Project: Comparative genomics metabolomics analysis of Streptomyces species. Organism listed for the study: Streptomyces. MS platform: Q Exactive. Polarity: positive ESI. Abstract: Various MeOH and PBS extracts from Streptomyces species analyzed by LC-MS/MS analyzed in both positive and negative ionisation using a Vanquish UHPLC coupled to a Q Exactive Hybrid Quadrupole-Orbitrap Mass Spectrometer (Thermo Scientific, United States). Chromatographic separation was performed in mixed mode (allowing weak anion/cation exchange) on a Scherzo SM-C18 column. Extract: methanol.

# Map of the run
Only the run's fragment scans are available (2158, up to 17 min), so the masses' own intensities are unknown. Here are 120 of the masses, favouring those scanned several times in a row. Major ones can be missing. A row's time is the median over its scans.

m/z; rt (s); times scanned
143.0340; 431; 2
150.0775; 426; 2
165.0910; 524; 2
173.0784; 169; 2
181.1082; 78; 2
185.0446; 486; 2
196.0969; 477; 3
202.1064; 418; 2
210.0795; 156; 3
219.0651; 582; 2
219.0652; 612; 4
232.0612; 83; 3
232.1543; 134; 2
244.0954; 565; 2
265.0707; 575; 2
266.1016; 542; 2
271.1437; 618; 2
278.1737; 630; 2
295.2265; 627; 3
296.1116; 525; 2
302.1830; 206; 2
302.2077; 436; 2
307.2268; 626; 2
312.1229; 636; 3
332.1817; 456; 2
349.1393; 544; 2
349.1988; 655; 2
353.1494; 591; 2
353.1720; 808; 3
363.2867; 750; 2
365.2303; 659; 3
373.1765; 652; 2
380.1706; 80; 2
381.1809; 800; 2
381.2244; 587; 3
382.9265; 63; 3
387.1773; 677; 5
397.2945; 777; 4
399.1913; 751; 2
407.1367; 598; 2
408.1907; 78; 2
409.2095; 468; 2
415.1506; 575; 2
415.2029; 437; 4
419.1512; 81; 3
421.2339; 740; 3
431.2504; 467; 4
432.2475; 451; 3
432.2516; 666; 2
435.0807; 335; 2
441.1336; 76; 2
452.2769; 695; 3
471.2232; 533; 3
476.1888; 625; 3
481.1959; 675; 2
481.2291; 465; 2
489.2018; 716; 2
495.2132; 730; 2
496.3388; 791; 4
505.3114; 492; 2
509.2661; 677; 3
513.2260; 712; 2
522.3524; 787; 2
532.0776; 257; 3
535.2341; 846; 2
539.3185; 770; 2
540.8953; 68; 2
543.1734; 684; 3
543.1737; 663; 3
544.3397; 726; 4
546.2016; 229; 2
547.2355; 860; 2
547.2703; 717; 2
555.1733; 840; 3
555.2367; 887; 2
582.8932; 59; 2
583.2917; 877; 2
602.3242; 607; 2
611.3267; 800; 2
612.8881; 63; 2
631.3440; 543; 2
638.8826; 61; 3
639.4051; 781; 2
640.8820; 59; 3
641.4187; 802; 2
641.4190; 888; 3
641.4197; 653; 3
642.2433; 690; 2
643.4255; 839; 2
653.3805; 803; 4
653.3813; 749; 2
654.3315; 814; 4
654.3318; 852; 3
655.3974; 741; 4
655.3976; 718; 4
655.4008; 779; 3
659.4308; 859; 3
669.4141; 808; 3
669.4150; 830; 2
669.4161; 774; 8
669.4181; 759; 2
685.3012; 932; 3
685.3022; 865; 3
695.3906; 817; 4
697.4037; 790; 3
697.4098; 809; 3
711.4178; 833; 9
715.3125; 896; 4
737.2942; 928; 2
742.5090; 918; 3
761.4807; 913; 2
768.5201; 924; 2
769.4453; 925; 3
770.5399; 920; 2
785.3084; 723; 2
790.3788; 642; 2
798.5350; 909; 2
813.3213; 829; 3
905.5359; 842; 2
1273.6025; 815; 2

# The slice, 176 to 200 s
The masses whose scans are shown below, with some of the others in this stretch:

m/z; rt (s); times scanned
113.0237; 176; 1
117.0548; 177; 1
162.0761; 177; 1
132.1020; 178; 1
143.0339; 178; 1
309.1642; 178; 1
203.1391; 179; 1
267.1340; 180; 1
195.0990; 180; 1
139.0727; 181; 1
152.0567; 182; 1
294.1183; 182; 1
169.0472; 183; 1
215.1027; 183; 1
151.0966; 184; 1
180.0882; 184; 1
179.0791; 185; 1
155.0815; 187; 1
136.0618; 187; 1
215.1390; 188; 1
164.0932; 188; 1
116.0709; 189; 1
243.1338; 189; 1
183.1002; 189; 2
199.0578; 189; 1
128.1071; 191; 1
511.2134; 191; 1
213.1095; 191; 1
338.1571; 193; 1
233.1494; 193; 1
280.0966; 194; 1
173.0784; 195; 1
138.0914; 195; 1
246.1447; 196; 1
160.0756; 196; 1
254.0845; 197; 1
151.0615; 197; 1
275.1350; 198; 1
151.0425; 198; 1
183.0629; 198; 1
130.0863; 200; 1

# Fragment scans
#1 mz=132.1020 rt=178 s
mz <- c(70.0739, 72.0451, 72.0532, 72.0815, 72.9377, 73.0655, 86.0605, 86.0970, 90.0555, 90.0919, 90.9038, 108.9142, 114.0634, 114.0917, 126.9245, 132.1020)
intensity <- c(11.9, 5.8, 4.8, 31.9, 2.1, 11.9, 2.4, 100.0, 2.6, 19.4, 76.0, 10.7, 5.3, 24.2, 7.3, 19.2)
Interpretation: Ion C6H14NO2+, likely [M+H]+ of C6H13NO2; structure open.
Peak formulas, by exact mass:
  72.0451: C3H6NO+
  72.0815: C4H10N+
  73.0655: C4H9O+
  86.0970: C5H12N+
  90.0919: C4H12NO+
  114.0917: C6H12NO+
  132.1020: precursor
Structure candidates for C6H13NO2 [M+H]+, most likely first:
  0.11 Leucine, CC(C)CC(N)C(=O)O
  0.04 Isoleucine, CCC(C)C(N)C(=O)O
  0.03 N-Methylvaline, CNC(C(=O)O)C(C)C
  0.82 something else

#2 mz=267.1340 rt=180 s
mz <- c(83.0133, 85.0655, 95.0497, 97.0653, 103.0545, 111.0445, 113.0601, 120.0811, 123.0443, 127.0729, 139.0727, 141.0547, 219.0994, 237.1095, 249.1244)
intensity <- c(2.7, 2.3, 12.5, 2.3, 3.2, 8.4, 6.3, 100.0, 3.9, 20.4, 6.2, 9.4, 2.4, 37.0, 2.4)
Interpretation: Ion C13H19N2O4+, likely [M+H]+ of C13H18N2O4; structure open. Class: Carboxylic acids and derivatives.
Peak formulas, by exact mass:
  95.0497: C6H7O+
  111.0445: C6H7O2+
  113.0601: C6H9O2+
  120.0811: C8H10N+
  141.0547: C7H9O3+

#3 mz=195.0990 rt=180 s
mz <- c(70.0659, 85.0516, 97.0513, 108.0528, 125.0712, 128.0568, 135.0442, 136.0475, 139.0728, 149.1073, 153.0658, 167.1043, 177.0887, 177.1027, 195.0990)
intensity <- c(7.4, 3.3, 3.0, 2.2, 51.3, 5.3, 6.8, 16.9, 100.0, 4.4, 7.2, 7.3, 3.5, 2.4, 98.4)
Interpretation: Best ion formula, uncertain: C7H11N6O+. Another ion of the same compound would help confirm this.
Peak formulas, by exact mass:
  70.0659: C4H8N+
  167.1043: C6H11N6+
  195.0990: precursor

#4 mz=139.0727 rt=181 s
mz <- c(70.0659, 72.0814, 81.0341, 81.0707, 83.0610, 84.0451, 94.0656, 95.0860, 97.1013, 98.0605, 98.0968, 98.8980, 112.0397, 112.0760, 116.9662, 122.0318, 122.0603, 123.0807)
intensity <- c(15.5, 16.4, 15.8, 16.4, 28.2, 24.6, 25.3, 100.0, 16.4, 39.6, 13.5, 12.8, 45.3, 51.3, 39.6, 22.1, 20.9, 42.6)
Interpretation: Best ion formula, uncertain: C4H7N6+. The call may need more than this one scan. Some main peaks are unassigned, so the spectrum may be mixed.

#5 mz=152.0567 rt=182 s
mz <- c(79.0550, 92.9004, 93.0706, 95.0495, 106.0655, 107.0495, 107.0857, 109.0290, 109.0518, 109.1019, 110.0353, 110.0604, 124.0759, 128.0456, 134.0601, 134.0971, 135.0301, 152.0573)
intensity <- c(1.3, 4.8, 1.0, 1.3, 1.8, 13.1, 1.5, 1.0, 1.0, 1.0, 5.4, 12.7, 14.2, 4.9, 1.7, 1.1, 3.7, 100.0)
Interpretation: Ion formula C5H6N5O+; adduct and structure open.

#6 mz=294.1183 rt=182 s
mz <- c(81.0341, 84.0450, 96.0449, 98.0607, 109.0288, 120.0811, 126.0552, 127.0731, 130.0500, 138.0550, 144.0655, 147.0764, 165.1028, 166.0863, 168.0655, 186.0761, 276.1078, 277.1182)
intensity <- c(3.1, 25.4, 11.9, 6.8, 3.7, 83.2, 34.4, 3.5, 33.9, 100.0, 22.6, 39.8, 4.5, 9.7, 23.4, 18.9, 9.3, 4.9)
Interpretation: [M+H]+ of C11H19NO8; probably N-Acetylmuramic Acid, CC(=O)NC1C(O)OC(CO)C(O)C1OC(C)C(=O)O or a near isomer.
Peak formulas, by exact mass:
  84.0450: C4H6NO+
  96.0449: C5H6NO+
  98.0607: C5H8NO+
  120.0811: C8H10N+
  126.0552: C6H8NO2+
  130.0500: C5H8NO3+
  138.0550: C7H8NO2+
  144.0655: C6H10NO3+
  166.0863: C9H12NO2+
  168.0655: C8H10NO3+
  186.0761: C8H12NO4+
  276.1078: C11H18NO7+
Structure candidates for C11H19NO8 [M+H]+, most likely first:
  0.60 N-Acetylmuramic Acid, CC(=O)NC1C(O)OC(CO)C(O)C1OC(C)C(=O)O
  0.40 something else

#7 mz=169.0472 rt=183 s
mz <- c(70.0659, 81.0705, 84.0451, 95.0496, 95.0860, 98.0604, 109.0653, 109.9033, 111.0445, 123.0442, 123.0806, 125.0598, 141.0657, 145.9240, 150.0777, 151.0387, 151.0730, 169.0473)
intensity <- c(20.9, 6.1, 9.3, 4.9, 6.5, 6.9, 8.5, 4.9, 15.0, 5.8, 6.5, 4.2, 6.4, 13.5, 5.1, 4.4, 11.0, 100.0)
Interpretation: Not annotated.

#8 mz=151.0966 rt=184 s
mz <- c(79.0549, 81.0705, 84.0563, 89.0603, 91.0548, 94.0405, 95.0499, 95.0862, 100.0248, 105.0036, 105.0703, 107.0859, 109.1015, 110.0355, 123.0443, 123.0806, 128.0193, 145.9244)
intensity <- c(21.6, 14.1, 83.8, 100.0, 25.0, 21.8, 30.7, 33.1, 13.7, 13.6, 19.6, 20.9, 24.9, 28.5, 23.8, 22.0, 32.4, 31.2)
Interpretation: Ion formula C6H15O4+; adduct and structure open.

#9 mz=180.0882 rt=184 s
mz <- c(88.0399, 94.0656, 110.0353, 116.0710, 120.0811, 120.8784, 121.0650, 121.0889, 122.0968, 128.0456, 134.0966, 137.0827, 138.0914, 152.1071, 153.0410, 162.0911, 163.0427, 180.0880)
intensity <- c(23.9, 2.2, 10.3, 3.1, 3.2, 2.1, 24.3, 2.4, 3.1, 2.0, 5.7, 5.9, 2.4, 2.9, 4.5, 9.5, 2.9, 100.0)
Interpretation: Best ion formula, uncertain: C7H10N5O+. The call may need more than this one scan.

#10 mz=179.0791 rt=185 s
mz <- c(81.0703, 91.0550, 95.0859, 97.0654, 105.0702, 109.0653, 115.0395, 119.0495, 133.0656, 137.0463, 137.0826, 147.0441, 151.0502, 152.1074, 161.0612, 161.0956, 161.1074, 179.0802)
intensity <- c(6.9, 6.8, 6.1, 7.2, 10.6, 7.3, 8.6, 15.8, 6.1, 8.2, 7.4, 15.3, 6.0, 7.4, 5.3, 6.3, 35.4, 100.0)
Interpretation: Ion formula C7H12N2NaO2+; adduct and structure open. Another ion of the same compound would help confirm this.

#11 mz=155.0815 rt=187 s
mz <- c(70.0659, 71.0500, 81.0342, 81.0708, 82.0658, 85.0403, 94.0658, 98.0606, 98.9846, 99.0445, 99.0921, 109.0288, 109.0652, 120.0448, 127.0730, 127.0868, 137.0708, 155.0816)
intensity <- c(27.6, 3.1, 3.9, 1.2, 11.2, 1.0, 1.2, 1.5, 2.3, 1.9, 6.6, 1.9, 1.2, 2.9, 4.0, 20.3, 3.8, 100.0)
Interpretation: [M+H]+ of C7H10N2O2; probably Cyclo-prolylglycine, O=C1NCC(=O)N2CCCC12 or a near isomer.
Peak formulas, by exact mass:
  70.0659: C4H8N+
  71.0500: C4H7O+
  81.0342: C5H5O+
  81.0708: C6H9+
  82.0658: C5H8N+
  94.0658: C6H8N+
  98.0606: C5H8NO+
  99.0445: C5H7O2+
  99.0921: C5H11N2+
  109.0288: C6H5O2+
  120.0448: C7H6NO+
  127.0868: C6H11N2O+
  137.0708: C7H9N2O+
  155.0816: precursor

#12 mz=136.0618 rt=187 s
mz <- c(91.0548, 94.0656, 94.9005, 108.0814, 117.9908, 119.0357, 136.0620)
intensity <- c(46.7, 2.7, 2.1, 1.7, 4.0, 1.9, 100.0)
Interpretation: Ion formula C5H6N5+; adduct and structure open.

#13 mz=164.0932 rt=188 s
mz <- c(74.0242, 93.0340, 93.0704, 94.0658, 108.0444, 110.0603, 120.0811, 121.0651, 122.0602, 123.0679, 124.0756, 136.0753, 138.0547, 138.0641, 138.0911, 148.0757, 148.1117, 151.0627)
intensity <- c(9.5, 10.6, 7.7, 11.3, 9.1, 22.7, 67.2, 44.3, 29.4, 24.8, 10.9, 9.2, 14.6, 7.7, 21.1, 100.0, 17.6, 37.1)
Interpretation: Small ions: 148.0757 C9H10NO+, 124.0756 C7H10NO+, 122.0602 C7H8NO+, 121.0651 C8H9O+, 120.0811 C8H10N+, 110.0603 C6H8NO+, 108.0444 C6H6NO+, 94.0658 C6H8N+, 93.0704 C7H9+, 93.0340 C6H5O+, 74.0242 C2H4NO2+. Often a marker: 120.0811 (phenylalanine immonium); isomers are possible.

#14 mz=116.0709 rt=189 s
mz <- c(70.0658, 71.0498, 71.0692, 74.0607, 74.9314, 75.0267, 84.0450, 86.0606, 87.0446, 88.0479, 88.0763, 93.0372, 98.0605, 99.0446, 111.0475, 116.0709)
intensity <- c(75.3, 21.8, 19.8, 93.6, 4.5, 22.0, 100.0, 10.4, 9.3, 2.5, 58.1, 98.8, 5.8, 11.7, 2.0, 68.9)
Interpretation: Ion C5H10NO2+, likely [M+H]+ of C5H9NO2; structure open.
Peak formulas, by exact mass:
  70.0658: C4H8N+
  71.0498: C4H7O+
  74.0607: C3H8NO+
  84.0450: C4H6NO+
  86.0606: C4H8NO+
  87.0446: C4H7O2+
  88.0763: C4H10NO+
  98.0605: C5H8NO+
  99.0446: C5H7O2+
  116.0709: precursor

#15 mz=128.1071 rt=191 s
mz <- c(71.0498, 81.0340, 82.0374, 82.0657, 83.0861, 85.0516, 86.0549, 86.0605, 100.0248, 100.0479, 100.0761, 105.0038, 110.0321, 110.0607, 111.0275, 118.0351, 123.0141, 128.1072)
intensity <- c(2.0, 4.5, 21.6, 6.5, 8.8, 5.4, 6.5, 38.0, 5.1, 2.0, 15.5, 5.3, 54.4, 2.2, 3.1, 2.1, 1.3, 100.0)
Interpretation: Best ion formula, uncertain: C7H14NO+.

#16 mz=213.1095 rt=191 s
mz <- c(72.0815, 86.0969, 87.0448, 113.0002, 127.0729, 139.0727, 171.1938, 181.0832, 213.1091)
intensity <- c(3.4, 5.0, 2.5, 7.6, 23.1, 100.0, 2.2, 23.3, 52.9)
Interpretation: Ion C7H13N6O2+, likely [M+H]+ of C7H12N6O2; structure open.
Peak formulas, by exact mass:
  181.0832: C6H9N6O+
  213.1091: precursor
Structure candidates for C7H12N6O2 [M+H]+, most likely first:
  0.14 COC(=O)CCNc1nc(N)nc(N)n1 (in silico)
  0.03 COCCC(=O)Nc1nc(N)nc(N)n1 (in silico)
  0.83 something else

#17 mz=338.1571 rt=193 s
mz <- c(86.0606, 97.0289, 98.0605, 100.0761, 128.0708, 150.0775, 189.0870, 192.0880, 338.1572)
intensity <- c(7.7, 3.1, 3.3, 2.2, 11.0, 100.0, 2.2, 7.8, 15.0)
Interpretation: Ion C13H20N7O4+, likely [M+H]+ of C13H19N7O4; structure open. Class: Purine nucleosides.
Peak formulas, by exact mass:
  86.0606: C4H8NO+
  128.0708: C6H10NO2+
  192.0880: C8H10N5O+
  338.1572: precursor

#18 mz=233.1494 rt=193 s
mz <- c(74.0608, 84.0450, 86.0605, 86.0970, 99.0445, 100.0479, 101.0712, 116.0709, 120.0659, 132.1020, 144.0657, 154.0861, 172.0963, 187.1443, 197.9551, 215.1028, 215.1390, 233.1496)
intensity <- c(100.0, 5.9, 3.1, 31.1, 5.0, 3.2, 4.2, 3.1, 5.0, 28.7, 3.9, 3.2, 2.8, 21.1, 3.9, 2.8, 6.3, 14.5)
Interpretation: Ion C10H21N2O4+, likely [M+H]+ of C10H20N2O4; structure open.
Peak formulas, by exact mass:
  74.0608: C3H8NO+
  84.0450: C4H6NO+
  86.0970: C5H12N+
  99.0445: C5H7O2+
  101.0712: C4H9N2O+
  120.0659: C4H10NO3+
  132.1020: C6H14NO2+
  187.1443: C9H19N2O2+
  215.1390: C10H19N2O3+
  233.1496: precursor

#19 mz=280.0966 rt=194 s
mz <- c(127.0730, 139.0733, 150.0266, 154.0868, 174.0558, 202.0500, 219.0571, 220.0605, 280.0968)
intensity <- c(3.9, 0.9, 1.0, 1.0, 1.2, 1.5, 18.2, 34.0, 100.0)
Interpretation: Likely calcium adduct ion: CaC11H18N3O3+.

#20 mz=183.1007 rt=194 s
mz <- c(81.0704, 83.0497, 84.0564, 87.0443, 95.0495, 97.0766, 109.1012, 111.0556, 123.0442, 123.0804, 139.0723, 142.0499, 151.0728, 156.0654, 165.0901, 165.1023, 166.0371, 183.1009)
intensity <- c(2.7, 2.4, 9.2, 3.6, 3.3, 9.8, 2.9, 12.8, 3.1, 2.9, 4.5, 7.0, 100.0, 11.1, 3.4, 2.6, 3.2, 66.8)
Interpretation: Small ions: 111.0556 C5H7N2O+.

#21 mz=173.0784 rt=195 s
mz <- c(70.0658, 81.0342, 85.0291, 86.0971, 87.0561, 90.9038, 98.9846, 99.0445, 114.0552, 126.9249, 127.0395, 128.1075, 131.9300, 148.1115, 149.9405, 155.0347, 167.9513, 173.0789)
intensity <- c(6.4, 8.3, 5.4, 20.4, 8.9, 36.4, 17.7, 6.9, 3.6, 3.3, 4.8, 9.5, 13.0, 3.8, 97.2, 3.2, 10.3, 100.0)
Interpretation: Small ions: 99.0445 C5H7O2+.

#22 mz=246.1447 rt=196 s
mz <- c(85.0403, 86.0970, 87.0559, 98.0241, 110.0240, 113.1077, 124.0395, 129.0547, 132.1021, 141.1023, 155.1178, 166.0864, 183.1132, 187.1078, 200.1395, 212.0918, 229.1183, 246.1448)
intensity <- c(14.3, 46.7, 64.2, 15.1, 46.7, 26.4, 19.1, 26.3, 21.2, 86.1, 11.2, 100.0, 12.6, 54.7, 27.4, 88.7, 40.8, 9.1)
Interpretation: Ion C10H20N3O4+, likely [M+H]+ of C10H19N3O4; structure open. Class: Carboxylic acids and derivatives.
Peak formulas, by exact mass:
  85.0403: C3H5N2O+
  86.0970: C5H12N+
  87.0559: C3H7N2O+
  98.0241: C4H4NO2+
  110.0240: C5H4NO2+
  113.1077: C6H13N2+
  124.0395: C6H6NO2+
  129.0547: C6H9O3+
  132.1021: C6H14NO2+
  141.1023: C7H13N2O+
  155.1178: C8H15N2O+
  166.0864: C9H12NO2+
  183.1132: C9H15N2O2+
  187.1078: C8H15N2O3+
  200.1395: C9H18N3O2+
  229.1183: C10H17N2O4+
  246.1448: precursor
Structure candidates for C10H19N3O4 [M+H]+, most likely first:
  0.18 Asparaginyl-Isoleucine, CCC(C)C(NC(=O)C(N)CC(N)=O)C(=O)O
  0.04 Asn-Leu, CC(C)CC(NC(=O)C(N)CC(N)=O)C(=O)O
  0.78 something else

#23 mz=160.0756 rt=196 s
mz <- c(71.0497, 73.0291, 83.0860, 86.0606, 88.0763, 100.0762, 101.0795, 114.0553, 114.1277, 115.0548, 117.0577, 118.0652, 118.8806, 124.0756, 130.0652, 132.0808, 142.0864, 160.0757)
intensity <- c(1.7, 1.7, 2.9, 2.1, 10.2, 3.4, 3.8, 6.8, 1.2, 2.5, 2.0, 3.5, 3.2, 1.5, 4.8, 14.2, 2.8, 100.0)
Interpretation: Ion C10H10NO+, likely [M+H]+ of C10H9NO; structure open.

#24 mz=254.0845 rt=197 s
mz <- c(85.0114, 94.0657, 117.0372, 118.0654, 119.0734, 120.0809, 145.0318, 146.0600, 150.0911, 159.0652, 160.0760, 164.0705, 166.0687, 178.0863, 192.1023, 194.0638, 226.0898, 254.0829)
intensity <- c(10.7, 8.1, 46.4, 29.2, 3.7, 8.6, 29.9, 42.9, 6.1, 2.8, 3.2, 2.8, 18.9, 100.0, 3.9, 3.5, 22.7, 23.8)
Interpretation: Best ion formula, uncertain: C12H16NO3S+.
Peak formulas, by exact mass:
  85.0114: C4H5S+
  94.0657: C6H8N+
  117.0372: C5H9OS+
  118.0654: C8H8N+
  120.0809: C8H10N+
  145.0318: C6H9O2S+
  146.0600: C9H8NO+
  150.0911: C9H12NO+
  166.0687: C9H12NS+
  178.0863: C10H12NO2+
  226.0898: C11H16NO2S+
  254.0829: precursor

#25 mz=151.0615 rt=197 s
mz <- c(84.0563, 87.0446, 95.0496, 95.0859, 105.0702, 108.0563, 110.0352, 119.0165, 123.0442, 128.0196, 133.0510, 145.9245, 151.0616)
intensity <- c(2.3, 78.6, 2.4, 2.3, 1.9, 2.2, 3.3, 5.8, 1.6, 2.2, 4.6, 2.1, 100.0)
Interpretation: Best ion formula, uncertain: C6H7N4O+. This scan alone may not settle the call.

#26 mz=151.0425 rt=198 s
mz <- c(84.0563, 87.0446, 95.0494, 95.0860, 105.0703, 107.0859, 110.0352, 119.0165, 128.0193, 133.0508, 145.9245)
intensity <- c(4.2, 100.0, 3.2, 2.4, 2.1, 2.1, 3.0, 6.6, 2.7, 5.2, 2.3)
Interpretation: Best ion formula, uncertain: C5H11O3S+.
Peak formulas, by exact mass:
  87.0446: C4H7O2+
  119.0165: C4H7O2S+

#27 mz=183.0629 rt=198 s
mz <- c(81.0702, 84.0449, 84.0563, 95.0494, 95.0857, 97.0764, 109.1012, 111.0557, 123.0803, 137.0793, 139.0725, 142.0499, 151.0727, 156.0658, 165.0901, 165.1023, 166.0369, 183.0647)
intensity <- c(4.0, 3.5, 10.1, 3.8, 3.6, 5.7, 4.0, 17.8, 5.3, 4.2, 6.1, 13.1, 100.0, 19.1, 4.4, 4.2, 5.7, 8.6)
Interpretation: Small ions: 142.0499 C6H8NO3+, 111.0557 C5H7N2O+, 84.0563 C3H6N3+.

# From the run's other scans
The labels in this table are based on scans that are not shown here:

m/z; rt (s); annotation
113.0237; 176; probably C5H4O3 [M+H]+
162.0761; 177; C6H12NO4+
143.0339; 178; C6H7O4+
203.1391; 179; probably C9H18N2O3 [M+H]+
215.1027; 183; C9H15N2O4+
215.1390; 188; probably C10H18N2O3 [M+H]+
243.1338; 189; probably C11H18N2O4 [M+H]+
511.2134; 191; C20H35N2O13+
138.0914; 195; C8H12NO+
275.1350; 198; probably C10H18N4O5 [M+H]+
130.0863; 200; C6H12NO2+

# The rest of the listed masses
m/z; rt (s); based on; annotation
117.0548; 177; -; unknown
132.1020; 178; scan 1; probably C6H13NO2 [M+H]+
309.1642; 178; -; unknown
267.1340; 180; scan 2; probably C13H18N2O4 [M+H]+
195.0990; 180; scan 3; tentatively C7H11N6O+
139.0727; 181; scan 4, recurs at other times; tentatively C4H7N6+ (the spectrum may be mixed) (perhaps background, or a peak's tail)
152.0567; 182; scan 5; probably C5H6N5O+
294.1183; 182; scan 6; likely N-Acetylmuramic Acid or an isomer, C11H19NO8 [M+H]+
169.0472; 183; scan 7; unknown
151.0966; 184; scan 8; probably C6H15O4+
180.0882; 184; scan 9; tentatively C7H10N5O+
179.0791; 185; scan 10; probably C7H12N2NaO2+
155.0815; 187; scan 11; likely Cyclo-prolylglycine or an isomer, C7H10N2O2 [M+H]+
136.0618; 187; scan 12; probably C5H6N5+
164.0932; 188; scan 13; unknown
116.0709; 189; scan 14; probably C5H9NO2 [M+H]+
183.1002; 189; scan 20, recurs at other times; unknown (perhaps background, or a peak's tail)
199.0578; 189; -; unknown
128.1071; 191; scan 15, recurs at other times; tentatively C7H14NO+ (perhaps background, or a peak's tail)
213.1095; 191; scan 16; probably C7H12N6O2 [M+H]+
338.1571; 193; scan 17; probably C13H19N7O4 [M+H]+
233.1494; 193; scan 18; probably C10H20N2O4 [M+H]+
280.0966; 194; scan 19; probably a calcium adduct ion
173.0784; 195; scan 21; unknown
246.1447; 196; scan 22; probably C10H19N3O4 [M+H]+
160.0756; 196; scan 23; probably C10H9NO [M+H]+
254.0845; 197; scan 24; tentatively C12H16NO3S+
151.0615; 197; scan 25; tentatively C6H7N4O+
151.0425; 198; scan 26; tentatively C5H11O3S+
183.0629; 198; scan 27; unknown